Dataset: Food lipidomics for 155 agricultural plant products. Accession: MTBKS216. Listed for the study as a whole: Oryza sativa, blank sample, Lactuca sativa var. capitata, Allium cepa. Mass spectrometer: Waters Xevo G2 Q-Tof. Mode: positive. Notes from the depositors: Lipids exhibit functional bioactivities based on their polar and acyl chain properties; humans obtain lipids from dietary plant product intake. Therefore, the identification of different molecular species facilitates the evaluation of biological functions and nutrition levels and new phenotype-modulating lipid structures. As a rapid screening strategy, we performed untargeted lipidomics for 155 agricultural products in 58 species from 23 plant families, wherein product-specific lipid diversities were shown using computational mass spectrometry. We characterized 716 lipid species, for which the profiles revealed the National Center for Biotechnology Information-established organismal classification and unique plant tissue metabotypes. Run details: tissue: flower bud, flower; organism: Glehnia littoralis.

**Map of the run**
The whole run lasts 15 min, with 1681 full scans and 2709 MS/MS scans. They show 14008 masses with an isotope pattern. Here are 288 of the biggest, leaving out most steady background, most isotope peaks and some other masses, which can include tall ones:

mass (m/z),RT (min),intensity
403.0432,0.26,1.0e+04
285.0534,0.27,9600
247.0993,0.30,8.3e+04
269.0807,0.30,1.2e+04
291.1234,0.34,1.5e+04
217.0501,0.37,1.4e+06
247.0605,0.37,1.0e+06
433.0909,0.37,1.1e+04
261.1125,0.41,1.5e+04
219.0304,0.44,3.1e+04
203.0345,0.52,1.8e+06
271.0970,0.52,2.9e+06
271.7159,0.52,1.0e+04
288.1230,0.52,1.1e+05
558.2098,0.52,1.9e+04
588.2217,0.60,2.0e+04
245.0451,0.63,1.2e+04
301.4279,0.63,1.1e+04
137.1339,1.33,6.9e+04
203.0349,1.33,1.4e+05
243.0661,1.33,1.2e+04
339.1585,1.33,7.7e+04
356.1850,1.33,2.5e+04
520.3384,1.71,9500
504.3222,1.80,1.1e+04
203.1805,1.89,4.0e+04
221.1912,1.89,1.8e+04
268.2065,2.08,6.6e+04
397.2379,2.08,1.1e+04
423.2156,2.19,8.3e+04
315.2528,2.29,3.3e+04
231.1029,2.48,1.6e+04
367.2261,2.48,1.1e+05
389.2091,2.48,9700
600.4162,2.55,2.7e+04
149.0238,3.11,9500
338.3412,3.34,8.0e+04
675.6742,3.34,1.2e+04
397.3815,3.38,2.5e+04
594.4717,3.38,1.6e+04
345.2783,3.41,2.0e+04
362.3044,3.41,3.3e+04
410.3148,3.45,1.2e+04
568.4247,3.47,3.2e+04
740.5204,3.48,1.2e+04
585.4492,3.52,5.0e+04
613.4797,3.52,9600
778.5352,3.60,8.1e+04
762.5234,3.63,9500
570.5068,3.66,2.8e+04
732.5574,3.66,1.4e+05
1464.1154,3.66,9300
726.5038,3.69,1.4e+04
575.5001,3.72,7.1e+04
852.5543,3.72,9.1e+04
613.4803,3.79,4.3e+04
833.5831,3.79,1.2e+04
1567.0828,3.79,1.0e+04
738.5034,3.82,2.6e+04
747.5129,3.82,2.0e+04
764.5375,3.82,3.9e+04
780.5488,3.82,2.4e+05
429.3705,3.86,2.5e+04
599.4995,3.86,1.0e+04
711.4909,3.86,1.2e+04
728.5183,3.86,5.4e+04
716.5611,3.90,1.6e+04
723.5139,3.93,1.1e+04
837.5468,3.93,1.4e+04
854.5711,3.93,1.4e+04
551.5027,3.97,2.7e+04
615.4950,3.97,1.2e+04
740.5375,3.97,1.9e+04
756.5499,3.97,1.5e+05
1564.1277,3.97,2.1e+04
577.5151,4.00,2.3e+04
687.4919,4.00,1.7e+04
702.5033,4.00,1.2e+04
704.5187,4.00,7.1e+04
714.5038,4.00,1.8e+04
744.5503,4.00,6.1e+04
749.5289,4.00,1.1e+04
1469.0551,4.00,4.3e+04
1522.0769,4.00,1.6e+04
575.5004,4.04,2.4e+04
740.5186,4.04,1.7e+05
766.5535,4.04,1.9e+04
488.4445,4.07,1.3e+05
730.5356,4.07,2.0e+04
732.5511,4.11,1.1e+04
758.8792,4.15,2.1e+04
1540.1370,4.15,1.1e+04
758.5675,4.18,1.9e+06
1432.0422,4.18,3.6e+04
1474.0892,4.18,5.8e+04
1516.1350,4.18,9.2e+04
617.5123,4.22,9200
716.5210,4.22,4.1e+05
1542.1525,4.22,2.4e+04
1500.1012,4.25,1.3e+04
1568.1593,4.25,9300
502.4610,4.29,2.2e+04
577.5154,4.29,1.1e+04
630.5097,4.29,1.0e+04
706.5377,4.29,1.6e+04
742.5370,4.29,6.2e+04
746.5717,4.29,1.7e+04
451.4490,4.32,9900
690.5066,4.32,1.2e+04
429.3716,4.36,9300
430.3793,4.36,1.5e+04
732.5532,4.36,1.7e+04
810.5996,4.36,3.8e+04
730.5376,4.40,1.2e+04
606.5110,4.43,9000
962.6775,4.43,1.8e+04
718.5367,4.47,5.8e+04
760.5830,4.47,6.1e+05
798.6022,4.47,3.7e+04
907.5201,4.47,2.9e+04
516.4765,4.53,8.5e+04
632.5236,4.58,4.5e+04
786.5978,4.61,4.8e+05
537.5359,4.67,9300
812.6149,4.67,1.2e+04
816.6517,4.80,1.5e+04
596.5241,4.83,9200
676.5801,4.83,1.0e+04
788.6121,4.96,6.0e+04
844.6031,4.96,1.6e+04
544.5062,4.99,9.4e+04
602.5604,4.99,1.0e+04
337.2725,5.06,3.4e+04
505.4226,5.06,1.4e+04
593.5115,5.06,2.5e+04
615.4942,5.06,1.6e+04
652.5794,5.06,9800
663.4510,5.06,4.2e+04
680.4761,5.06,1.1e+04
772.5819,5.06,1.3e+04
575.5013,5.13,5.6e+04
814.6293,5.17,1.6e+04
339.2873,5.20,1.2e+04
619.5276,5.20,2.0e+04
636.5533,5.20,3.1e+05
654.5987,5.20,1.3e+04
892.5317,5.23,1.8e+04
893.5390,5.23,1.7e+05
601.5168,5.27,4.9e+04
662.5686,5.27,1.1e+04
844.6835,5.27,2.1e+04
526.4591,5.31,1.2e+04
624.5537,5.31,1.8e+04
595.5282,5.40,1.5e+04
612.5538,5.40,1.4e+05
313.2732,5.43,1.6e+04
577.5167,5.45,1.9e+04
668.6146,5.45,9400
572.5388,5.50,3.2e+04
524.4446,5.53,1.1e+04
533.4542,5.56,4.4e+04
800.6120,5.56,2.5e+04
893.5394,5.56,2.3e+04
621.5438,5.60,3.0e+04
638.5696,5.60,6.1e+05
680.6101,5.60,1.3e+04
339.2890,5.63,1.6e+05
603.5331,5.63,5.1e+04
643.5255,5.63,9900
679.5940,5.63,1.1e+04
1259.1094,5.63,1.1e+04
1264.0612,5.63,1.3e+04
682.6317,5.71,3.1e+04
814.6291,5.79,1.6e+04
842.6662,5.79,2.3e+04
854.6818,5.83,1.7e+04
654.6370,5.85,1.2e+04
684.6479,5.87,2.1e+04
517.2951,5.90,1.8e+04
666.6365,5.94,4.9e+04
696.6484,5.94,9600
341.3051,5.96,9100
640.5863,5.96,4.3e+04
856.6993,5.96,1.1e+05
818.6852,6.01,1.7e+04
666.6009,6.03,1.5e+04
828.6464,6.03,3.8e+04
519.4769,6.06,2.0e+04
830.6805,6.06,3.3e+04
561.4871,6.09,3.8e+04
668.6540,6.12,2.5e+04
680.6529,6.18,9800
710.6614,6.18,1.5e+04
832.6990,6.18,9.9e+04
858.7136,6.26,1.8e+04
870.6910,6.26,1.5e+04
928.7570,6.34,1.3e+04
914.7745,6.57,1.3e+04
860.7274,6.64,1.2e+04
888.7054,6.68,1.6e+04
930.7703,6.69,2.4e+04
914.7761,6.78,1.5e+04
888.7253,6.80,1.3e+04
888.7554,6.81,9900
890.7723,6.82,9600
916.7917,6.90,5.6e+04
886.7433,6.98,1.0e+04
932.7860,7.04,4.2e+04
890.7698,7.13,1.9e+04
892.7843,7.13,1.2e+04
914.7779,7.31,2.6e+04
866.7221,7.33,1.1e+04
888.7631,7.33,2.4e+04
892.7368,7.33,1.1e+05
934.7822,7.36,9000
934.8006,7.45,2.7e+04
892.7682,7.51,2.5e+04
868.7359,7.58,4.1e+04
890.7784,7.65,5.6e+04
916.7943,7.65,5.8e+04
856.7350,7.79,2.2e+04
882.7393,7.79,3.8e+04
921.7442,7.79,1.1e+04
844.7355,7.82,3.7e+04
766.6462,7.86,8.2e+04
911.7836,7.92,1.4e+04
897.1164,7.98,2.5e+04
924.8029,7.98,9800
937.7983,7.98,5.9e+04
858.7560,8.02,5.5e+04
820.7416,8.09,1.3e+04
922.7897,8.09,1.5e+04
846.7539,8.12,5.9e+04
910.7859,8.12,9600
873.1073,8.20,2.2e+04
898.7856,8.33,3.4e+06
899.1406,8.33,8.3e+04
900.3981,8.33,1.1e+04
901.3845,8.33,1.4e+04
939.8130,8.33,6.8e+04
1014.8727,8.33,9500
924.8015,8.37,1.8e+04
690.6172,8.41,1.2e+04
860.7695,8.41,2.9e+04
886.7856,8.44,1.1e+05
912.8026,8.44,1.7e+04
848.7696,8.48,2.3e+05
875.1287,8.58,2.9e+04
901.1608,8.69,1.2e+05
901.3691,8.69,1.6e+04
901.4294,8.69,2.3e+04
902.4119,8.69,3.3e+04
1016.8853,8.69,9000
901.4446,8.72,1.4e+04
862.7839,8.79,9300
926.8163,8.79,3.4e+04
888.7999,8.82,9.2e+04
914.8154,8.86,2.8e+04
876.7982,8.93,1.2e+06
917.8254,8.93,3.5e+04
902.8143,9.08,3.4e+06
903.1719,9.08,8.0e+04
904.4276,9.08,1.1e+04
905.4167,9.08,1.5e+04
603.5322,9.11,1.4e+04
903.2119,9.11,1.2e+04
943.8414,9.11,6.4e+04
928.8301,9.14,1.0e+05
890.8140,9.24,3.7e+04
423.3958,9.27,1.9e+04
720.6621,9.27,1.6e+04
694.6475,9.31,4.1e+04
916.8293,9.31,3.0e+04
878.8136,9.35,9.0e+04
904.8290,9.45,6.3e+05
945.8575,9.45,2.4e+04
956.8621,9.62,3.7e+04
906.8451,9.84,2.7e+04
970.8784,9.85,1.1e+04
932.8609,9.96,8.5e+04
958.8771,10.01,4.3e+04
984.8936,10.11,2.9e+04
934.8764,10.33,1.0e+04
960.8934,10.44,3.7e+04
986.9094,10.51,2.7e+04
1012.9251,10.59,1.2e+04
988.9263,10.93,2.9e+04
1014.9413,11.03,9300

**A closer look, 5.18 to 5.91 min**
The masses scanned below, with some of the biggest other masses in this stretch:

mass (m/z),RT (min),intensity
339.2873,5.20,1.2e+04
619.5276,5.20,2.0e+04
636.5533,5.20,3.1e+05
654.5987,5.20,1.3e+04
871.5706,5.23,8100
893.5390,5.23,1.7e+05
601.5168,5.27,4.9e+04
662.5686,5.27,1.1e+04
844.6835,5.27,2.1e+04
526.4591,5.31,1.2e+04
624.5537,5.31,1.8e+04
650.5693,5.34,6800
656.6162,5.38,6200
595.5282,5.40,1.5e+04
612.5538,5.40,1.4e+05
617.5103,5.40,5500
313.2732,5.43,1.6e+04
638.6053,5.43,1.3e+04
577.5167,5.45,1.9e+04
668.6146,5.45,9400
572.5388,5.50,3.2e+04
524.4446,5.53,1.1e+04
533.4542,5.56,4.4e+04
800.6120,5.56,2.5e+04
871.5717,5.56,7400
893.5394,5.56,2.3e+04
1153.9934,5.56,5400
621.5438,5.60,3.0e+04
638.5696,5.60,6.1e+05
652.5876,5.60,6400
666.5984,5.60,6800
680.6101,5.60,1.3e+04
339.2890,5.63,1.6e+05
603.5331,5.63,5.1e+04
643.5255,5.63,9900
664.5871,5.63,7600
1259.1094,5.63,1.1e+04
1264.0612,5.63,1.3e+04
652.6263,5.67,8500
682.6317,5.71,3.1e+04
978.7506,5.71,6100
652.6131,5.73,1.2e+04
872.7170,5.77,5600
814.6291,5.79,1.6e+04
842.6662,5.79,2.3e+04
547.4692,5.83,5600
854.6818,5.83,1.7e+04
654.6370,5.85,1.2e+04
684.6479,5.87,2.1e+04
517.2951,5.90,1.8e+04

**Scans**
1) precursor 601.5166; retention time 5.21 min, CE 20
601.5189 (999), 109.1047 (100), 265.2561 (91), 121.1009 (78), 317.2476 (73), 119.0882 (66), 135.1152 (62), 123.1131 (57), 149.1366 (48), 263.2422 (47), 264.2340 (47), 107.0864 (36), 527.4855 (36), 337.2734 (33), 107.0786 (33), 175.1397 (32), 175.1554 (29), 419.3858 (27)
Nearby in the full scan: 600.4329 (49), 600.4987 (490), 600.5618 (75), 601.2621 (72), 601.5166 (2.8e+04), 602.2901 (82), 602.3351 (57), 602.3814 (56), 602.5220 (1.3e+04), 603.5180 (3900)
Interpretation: Best ion formula, uncertain: C39H69O4+.

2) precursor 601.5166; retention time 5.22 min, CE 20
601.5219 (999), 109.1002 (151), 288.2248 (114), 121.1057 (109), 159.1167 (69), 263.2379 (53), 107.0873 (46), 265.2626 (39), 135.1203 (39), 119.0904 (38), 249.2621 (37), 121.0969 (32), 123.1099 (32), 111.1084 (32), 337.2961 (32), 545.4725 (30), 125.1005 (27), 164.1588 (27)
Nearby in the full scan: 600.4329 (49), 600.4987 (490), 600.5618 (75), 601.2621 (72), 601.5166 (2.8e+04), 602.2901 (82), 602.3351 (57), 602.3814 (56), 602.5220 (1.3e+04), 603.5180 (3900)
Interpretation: Best ion formula, uncertain: C39H69O4+.

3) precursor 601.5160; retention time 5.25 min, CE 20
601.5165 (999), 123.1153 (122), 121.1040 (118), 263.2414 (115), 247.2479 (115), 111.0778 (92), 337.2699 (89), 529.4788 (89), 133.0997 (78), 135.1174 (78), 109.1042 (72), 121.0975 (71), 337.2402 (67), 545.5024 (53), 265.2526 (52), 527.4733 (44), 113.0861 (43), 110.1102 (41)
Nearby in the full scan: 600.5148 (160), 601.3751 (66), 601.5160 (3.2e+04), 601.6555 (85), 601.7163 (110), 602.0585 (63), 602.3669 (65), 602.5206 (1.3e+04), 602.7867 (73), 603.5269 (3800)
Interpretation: Best ion formula, uncertain: C39H69O4+.

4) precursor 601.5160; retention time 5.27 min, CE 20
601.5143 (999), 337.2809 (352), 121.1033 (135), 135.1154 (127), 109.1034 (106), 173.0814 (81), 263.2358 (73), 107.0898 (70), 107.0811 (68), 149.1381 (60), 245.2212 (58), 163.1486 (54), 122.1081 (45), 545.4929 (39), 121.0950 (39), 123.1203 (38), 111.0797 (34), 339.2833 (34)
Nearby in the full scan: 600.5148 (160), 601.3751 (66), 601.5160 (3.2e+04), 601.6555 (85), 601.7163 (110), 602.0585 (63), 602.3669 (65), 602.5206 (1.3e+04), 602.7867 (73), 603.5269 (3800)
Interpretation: By mass alone: 121.1033 C9H13+, 107.0811 C3H11N2O2+. Formula: undetermined. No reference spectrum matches.

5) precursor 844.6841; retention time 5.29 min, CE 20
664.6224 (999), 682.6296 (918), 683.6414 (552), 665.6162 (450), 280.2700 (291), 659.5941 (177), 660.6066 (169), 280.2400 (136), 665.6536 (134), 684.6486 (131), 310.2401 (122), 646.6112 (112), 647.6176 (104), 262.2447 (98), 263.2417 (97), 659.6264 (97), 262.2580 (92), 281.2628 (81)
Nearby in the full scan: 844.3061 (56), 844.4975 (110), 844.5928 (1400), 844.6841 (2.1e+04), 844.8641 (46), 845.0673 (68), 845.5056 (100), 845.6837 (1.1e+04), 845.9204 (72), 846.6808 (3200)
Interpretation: C48H94NO10+; most likely C48H93NO10 as [M+H]+. No structure assigned. Class: Sphingolipids.
Peak assignments:
  310.2401 C18H32NO3+
  646.6112 C42H80NO3+ (loss of C6H14O7)
  647.6176 C46H79O+
  659.6264 C40H83O6+ (loss of C8H11NO4)
  664.6224 C42H82NO4+ (loss of C6H12O6)
  665.6162 C42H81O5+ (loss of C6H13NO5)
  665.6536 C43H85O4+ (loss of C5H9NO6)
  683.6414 C46H83O3+
  684.6486 C42H86NO5+ (loss of C6H8O5)

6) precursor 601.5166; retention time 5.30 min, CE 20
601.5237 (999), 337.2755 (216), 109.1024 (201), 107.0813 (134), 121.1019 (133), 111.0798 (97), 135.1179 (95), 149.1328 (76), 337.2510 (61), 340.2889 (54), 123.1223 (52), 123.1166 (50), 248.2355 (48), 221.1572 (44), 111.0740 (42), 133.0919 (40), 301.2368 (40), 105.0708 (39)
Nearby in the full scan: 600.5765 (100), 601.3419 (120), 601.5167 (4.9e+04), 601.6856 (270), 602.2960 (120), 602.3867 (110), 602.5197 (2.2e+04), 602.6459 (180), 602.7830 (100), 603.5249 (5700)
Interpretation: Best ion formula, uncertain: C39H69O4+. A better scan would help confirm this.
Peak assignments:
  105.0708 C8H9+
  109.1024 C8H13+
  111.0798 C7H11O+
  121.1019 C9H13+
  123.1166 C9H15+
  135.1179 C10H15+
  149.1328 C11H17+
  301.2368 C17H33O4+
  337.2755 C21H37O3+
  601.5237 precursor

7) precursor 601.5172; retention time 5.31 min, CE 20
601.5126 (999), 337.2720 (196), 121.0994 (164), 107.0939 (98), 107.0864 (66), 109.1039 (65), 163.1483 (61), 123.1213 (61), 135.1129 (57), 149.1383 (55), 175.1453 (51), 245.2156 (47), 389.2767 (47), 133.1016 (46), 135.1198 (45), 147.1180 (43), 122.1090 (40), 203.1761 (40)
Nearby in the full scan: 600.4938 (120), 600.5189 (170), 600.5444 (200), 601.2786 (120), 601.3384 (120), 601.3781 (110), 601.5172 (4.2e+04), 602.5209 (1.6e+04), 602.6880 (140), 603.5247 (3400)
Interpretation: By mass alone: 147.1180 C11H15+, 107.0864 C8H11+. Formula: undetermined. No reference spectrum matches.

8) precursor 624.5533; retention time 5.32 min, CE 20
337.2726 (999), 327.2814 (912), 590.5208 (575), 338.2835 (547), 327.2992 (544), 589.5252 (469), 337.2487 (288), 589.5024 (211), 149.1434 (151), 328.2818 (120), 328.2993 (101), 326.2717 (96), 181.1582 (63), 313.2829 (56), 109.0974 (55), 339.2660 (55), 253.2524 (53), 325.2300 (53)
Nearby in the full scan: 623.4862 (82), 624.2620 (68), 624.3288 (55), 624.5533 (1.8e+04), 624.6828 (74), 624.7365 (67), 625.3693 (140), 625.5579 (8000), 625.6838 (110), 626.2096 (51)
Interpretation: Best ion formula, uncertain: C38H74NO5+. Class: Glycerolipids.
Peak assignments:
  181.1582 C12H21O+
  253.2524 C17H33O+
  326.2717 C19H36NO3+
  337.2726 C21H37O3+
  589.5252 C38H69O4+ (loss of H2O + NH3)
  590.5208 C37H68NO4+

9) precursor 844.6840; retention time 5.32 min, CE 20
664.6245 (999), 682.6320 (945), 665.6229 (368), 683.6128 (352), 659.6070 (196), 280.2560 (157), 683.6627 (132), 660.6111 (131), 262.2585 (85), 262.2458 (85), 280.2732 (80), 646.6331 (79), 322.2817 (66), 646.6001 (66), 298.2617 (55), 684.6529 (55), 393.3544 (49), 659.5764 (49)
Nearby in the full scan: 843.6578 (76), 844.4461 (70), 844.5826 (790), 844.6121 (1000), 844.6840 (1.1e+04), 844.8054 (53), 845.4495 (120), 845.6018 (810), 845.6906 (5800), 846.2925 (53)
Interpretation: C48H94NO10+; most likely C48H93NO10 as [M+H]+. No structure assigned. Class: Sphingolipids.
Peak assignments:
  393.3544 C29H45+
  646.6001 C38H80NO6+ (loss of C10H14O4)
  646.6331 C46H80N+
  664.6245 C42H82NO4+ (loss of C6H12O6)
  665.6229 C46H81O2+
  683.6627 C43H87O5+ (loss of C5H7NO5)
  684.6529 C42H86NO5+ (loss of C6H8O5)

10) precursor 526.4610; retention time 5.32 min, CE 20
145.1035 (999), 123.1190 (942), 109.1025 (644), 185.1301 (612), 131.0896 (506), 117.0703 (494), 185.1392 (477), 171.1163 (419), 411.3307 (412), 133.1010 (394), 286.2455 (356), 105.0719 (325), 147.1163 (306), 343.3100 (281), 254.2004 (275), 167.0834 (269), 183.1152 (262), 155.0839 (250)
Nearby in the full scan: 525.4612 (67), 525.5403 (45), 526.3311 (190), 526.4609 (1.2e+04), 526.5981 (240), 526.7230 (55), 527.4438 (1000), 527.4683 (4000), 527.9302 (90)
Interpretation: By mass alone: 123.1190 C9H15+, 109.1025 C8H13+. Formula: undetermined. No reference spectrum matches.

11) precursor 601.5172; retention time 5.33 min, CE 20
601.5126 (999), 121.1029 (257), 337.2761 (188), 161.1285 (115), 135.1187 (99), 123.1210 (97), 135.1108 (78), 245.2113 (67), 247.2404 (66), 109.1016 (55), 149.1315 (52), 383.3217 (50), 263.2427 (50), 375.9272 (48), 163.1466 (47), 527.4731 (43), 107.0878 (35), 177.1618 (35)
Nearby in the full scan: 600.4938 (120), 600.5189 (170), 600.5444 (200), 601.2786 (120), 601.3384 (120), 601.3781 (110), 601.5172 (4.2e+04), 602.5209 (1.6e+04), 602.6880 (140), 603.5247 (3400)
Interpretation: By mass alone: 135.1187 C10H15+, 121.1029 C9H13+. Formula: undetermined. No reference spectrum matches.

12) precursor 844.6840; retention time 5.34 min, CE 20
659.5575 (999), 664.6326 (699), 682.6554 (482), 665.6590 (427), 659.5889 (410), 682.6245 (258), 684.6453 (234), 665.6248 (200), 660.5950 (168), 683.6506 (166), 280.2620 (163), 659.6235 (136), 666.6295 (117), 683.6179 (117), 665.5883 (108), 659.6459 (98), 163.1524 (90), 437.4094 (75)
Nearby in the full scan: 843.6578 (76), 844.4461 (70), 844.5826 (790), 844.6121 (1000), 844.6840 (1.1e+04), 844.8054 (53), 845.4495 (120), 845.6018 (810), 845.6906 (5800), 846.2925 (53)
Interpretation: Best ion formula, uncertain: C48H94NO10+.
Peak assignments:
  659.5889 C39H79O7+ (loss of C9H15NO3)
  659.6235 C40H83O6+ (loss of C8H11NO4)
  664.6326 C42H82NO4+ (loss of C6H12O6)
  665.5883 C45H77O3+
  665.6248 C46H81O2+
  665.6590 C47H85O+
  682.6554 C46H84NO2+
  683.6179 C42H83O6+ (loss of C6H11NO4)

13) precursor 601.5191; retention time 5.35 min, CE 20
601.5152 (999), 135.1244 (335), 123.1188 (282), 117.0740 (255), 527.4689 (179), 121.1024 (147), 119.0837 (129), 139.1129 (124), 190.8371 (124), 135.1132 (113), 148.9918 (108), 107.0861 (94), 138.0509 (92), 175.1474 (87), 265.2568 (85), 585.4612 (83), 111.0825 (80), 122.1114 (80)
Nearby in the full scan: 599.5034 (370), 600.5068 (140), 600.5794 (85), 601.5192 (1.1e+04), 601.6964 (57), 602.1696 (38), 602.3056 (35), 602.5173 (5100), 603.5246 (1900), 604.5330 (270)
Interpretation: By mass alone: 123.1188 C9H15+, 121.1024 C9H13+, 111.0825 C7H11O+, 107.0861 C8H11+. Formula: undetermined. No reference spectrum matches.

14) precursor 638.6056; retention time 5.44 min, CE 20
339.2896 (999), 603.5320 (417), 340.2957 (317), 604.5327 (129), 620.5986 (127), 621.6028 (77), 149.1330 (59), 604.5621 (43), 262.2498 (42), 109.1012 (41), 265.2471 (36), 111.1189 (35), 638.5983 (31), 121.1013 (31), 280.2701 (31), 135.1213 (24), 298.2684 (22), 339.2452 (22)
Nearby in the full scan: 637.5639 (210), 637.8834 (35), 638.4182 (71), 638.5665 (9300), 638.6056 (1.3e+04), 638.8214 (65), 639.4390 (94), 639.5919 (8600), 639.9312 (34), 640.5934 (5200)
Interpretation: Best ion formula, uncertain: C40H80NO4+.
Peak assignments:
  109.1012 C8H13+
  149.1330 C11H17+
  339.2896 C21H39O3+
  620.5986 C40H78NO3+ (loss of H2O)

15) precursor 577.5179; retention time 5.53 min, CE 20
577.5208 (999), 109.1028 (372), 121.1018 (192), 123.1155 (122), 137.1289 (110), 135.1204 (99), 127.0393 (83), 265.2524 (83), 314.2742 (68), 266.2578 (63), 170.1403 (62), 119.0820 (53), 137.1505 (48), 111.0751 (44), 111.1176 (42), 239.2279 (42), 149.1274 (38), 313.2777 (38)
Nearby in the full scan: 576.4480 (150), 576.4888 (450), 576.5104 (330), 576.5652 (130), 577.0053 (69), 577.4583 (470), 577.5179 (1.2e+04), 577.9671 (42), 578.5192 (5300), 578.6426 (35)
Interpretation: Ion formula C37H69O4+; adduct and structure open.
Peak assignments:
  109.1028 C8H13+
  111.1176 C8H15+
  121.1018 C9H13+
  127.0393 C6H7O3+
  265.2524 C18H33O+
  313.2777 C19H37O3+
  577.5208 precursor

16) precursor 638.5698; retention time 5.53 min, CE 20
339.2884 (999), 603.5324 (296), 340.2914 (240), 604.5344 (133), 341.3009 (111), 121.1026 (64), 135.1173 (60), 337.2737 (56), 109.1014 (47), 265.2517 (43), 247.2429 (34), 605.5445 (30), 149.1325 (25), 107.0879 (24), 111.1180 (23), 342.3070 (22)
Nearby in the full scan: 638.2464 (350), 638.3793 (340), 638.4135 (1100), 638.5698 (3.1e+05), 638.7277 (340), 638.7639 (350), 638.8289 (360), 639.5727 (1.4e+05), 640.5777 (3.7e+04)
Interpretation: Fragments are those of a diacylglycerol. Mass fits DG 18:1_18:1, C39H72O5, as [M+NH4]+.
Peak assignments:
  109.1014 C8H13+
  121.1026 C9H13+
  135.1173 C10H15+
  265.2517 C18H33O+
  337.2737 C21H37O3+
  339.2884 C21H39O3+
  603.5324 C39H71O4+ (loss of H2O + NH3)

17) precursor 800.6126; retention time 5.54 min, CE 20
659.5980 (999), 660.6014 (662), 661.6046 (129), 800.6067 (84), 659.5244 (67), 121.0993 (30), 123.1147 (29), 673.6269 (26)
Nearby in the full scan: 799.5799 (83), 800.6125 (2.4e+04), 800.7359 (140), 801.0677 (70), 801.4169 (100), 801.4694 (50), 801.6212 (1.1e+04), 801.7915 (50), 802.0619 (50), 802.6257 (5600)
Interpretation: phosphatidylethanolamine; PE 40:2; C45H86NO8P; [M+H]+.
Peak assignments:
  659.5980 C43H79O4+ (loss of C2H8NO4P)

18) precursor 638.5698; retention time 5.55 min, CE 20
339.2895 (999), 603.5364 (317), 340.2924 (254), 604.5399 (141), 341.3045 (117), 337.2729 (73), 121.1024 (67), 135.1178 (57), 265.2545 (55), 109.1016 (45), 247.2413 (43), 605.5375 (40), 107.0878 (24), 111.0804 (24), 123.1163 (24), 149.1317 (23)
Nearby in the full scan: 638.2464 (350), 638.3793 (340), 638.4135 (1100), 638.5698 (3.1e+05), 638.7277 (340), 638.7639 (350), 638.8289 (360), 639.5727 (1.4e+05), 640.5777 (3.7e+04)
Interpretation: [M+NH4]+ of DG 18:1_18:1, C39H72O5 (rule-based lipid annotation).
Peak assignments:
  109.1016 C8H13+
  121.1024 C9H13+
  135.1178 C10H15+
  247.2413 C18H31+
  265.2545 C18H33O+
  337.2729 C21H37O3+
  339.2895 C21H39O3+
  341.3045 C21H41O3+
  603.5364 C39H71O4+ (loss of H2O + NH3)

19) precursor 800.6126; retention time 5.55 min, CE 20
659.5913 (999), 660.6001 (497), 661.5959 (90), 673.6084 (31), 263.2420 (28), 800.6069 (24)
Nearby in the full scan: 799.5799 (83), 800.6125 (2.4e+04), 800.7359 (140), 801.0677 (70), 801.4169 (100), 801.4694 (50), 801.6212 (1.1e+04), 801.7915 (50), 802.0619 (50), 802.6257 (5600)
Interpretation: Ion formula C45H87NO8P+; adduct and structure open. Class: Glycerophospholipids.

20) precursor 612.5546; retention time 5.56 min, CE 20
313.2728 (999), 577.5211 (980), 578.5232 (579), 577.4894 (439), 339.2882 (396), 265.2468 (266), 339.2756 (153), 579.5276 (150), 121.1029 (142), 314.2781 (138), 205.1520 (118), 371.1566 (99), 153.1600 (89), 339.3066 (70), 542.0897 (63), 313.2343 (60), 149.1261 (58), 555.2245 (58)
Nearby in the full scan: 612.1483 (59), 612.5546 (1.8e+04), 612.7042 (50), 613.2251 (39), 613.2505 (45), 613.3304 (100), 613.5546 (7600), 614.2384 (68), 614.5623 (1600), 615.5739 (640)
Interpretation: DG 16:0_18:1, C37H70O5, [M+NH4]+; diacylglycerol by its class-specific fragments. Chain lengths come from the fragments; sn-positions and double-bond positions are open.
Peak assignments:
  121.1029 C9H13+
  313.2728 C19H37O3+
  339.2882 C21H39O3+
  577.5211 C37H69O4+ (loss of H2O + NH3)

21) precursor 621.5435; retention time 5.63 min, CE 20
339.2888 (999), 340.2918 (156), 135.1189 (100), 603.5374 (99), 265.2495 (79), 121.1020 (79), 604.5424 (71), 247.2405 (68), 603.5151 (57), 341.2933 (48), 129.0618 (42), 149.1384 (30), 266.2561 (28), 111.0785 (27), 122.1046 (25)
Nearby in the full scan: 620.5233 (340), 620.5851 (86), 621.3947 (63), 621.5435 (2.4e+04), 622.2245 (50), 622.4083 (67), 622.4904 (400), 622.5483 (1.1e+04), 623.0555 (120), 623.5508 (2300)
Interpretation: Elutes with scan 16, and the two masses fit one molecule, C39H72O5, as [M+NH4]+ there and [M+H]+ here. The ion is then C39H73O5+.
Peak assignments:
  121.1020 C9H13+
  135.1189 C10H15+
  339.2888 C21H39O3+
  603.5374 C39H71O4+ (loss of H2O)

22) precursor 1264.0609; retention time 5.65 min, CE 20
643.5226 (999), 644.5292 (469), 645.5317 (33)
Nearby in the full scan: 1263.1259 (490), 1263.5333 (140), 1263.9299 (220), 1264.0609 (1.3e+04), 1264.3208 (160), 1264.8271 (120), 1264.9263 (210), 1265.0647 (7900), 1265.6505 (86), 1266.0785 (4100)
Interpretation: Appears at about the same time as scan 16, and the two masses fit one molecule, C39H72O5, as [M+NH4]+ there and [2M+Na]+ here. That would make the ion C78H144NaO10+.

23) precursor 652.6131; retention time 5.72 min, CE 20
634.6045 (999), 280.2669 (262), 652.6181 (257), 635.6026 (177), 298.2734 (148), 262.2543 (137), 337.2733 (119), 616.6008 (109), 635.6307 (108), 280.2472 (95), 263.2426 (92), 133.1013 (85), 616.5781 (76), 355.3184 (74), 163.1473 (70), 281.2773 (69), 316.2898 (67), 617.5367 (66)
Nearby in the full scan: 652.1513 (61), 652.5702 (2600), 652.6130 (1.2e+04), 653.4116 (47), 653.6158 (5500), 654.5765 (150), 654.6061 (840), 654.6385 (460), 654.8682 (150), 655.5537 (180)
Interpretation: Mass differences fit H2O to 634.6045, 2 H2O to 616.6008. Formula: undetermined. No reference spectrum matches.

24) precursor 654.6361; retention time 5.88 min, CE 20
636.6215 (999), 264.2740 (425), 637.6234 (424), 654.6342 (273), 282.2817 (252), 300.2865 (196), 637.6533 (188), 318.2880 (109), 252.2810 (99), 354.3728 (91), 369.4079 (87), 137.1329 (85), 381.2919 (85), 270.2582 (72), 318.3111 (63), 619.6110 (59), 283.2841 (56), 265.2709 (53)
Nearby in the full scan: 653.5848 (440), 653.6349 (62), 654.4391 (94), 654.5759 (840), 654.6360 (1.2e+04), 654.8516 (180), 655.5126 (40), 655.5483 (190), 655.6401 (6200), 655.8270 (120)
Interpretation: Ion formula C41H84NO4+; adduct and structure open. A better scan would help confirm this.

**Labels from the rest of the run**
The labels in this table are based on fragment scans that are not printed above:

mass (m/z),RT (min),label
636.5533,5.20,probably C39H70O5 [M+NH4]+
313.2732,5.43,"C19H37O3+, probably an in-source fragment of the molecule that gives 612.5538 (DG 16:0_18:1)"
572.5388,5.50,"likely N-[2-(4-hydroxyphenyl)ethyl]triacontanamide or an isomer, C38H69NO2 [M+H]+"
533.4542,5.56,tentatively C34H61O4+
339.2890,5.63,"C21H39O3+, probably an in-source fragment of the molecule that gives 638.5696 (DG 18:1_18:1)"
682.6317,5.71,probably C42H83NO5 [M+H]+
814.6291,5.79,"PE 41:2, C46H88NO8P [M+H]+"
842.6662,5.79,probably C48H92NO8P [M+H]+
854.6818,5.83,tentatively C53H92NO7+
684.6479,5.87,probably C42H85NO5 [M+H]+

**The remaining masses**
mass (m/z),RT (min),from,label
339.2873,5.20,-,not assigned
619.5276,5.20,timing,probably [M+H]+ of the molecule that gives 636.5533 (C39H70O5)
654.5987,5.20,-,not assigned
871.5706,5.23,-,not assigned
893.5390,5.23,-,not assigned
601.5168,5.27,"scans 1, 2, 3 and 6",tentatively C39H69O4+
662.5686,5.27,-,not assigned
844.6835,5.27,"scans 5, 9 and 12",probably C48H93NO10 [M+H]+
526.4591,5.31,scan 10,not assigned
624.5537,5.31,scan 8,tentatively C38H74NO5+
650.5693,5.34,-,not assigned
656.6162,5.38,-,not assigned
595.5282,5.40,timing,probably [M+H]+ of the molecule that gives 612.5538 (DG 16:0_18:1)
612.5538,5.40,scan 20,"DG 16:0_18:1, C37H70O5 [M+NH4]+"
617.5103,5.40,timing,probably [M+Na]+ of the molecule that gives 612.5538 (DG 16:0_18:1)
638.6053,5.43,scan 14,tentatively C40H80NO4+
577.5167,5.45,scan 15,C37H69O4+
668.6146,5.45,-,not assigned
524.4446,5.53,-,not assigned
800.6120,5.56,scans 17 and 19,"PE 40:2, C45H86NO8P [M+H]+"
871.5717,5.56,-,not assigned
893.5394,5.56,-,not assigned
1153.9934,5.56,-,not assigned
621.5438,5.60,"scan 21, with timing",probably [M+H]+ of the molecule that gives 638.5696 (DG 18:1_18:1)
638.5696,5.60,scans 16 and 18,"DG 18:1_18:1, C39H72O5 [M+NH4]+"
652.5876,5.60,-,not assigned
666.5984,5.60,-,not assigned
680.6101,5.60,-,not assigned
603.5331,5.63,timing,probably [M+H-H2O]+ of the molecule that gives 638.5696 (DG 18:1_18:1)
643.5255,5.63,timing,probably [M+Na]+ of the molecule that gives 638.5696 (DG 18:1_18:1)
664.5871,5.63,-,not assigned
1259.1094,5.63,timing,probably [2M+NH4]+ of the molecule that gives 638.5696 (DG 18:1_18:1)
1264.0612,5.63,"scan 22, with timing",probably [2M+Na]+ of the molecule that gives 638.5696 (DG 18:1_18:1)
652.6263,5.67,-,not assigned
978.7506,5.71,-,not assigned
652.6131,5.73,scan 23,not assigned
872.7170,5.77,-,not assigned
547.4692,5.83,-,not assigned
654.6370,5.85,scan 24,probably C41H84NO4+
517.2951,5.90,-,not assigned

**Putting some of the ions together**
- At 5.20 min, 2 masses probably come from one molecule, C39H70O5: 636.5533 [M+NH4]+ and 619.5276 [M+H]+.
- At 5.40 min, 4 masses probably come from one molecule, DG 16:0_18:1 (C37H70O5): 612.5538 [M+NH4]+, 595.5282 [M+H]+, 617.5103 [M+Na]+ and 313.2732 fragment.
- At 5.60 min, 7 masses probably come from one molecule, DG 18:1_18:1 (C39H72O5): 638.5696 [M+NH4]+, 621.5438 [M+H]+, 643.5255 [M+Na]+, 603.5331 [M+H-H2O]+, 1264.0612 [2M+Na]+, 1259.1094 [2M+NH4]+ and 339.2890 fragment.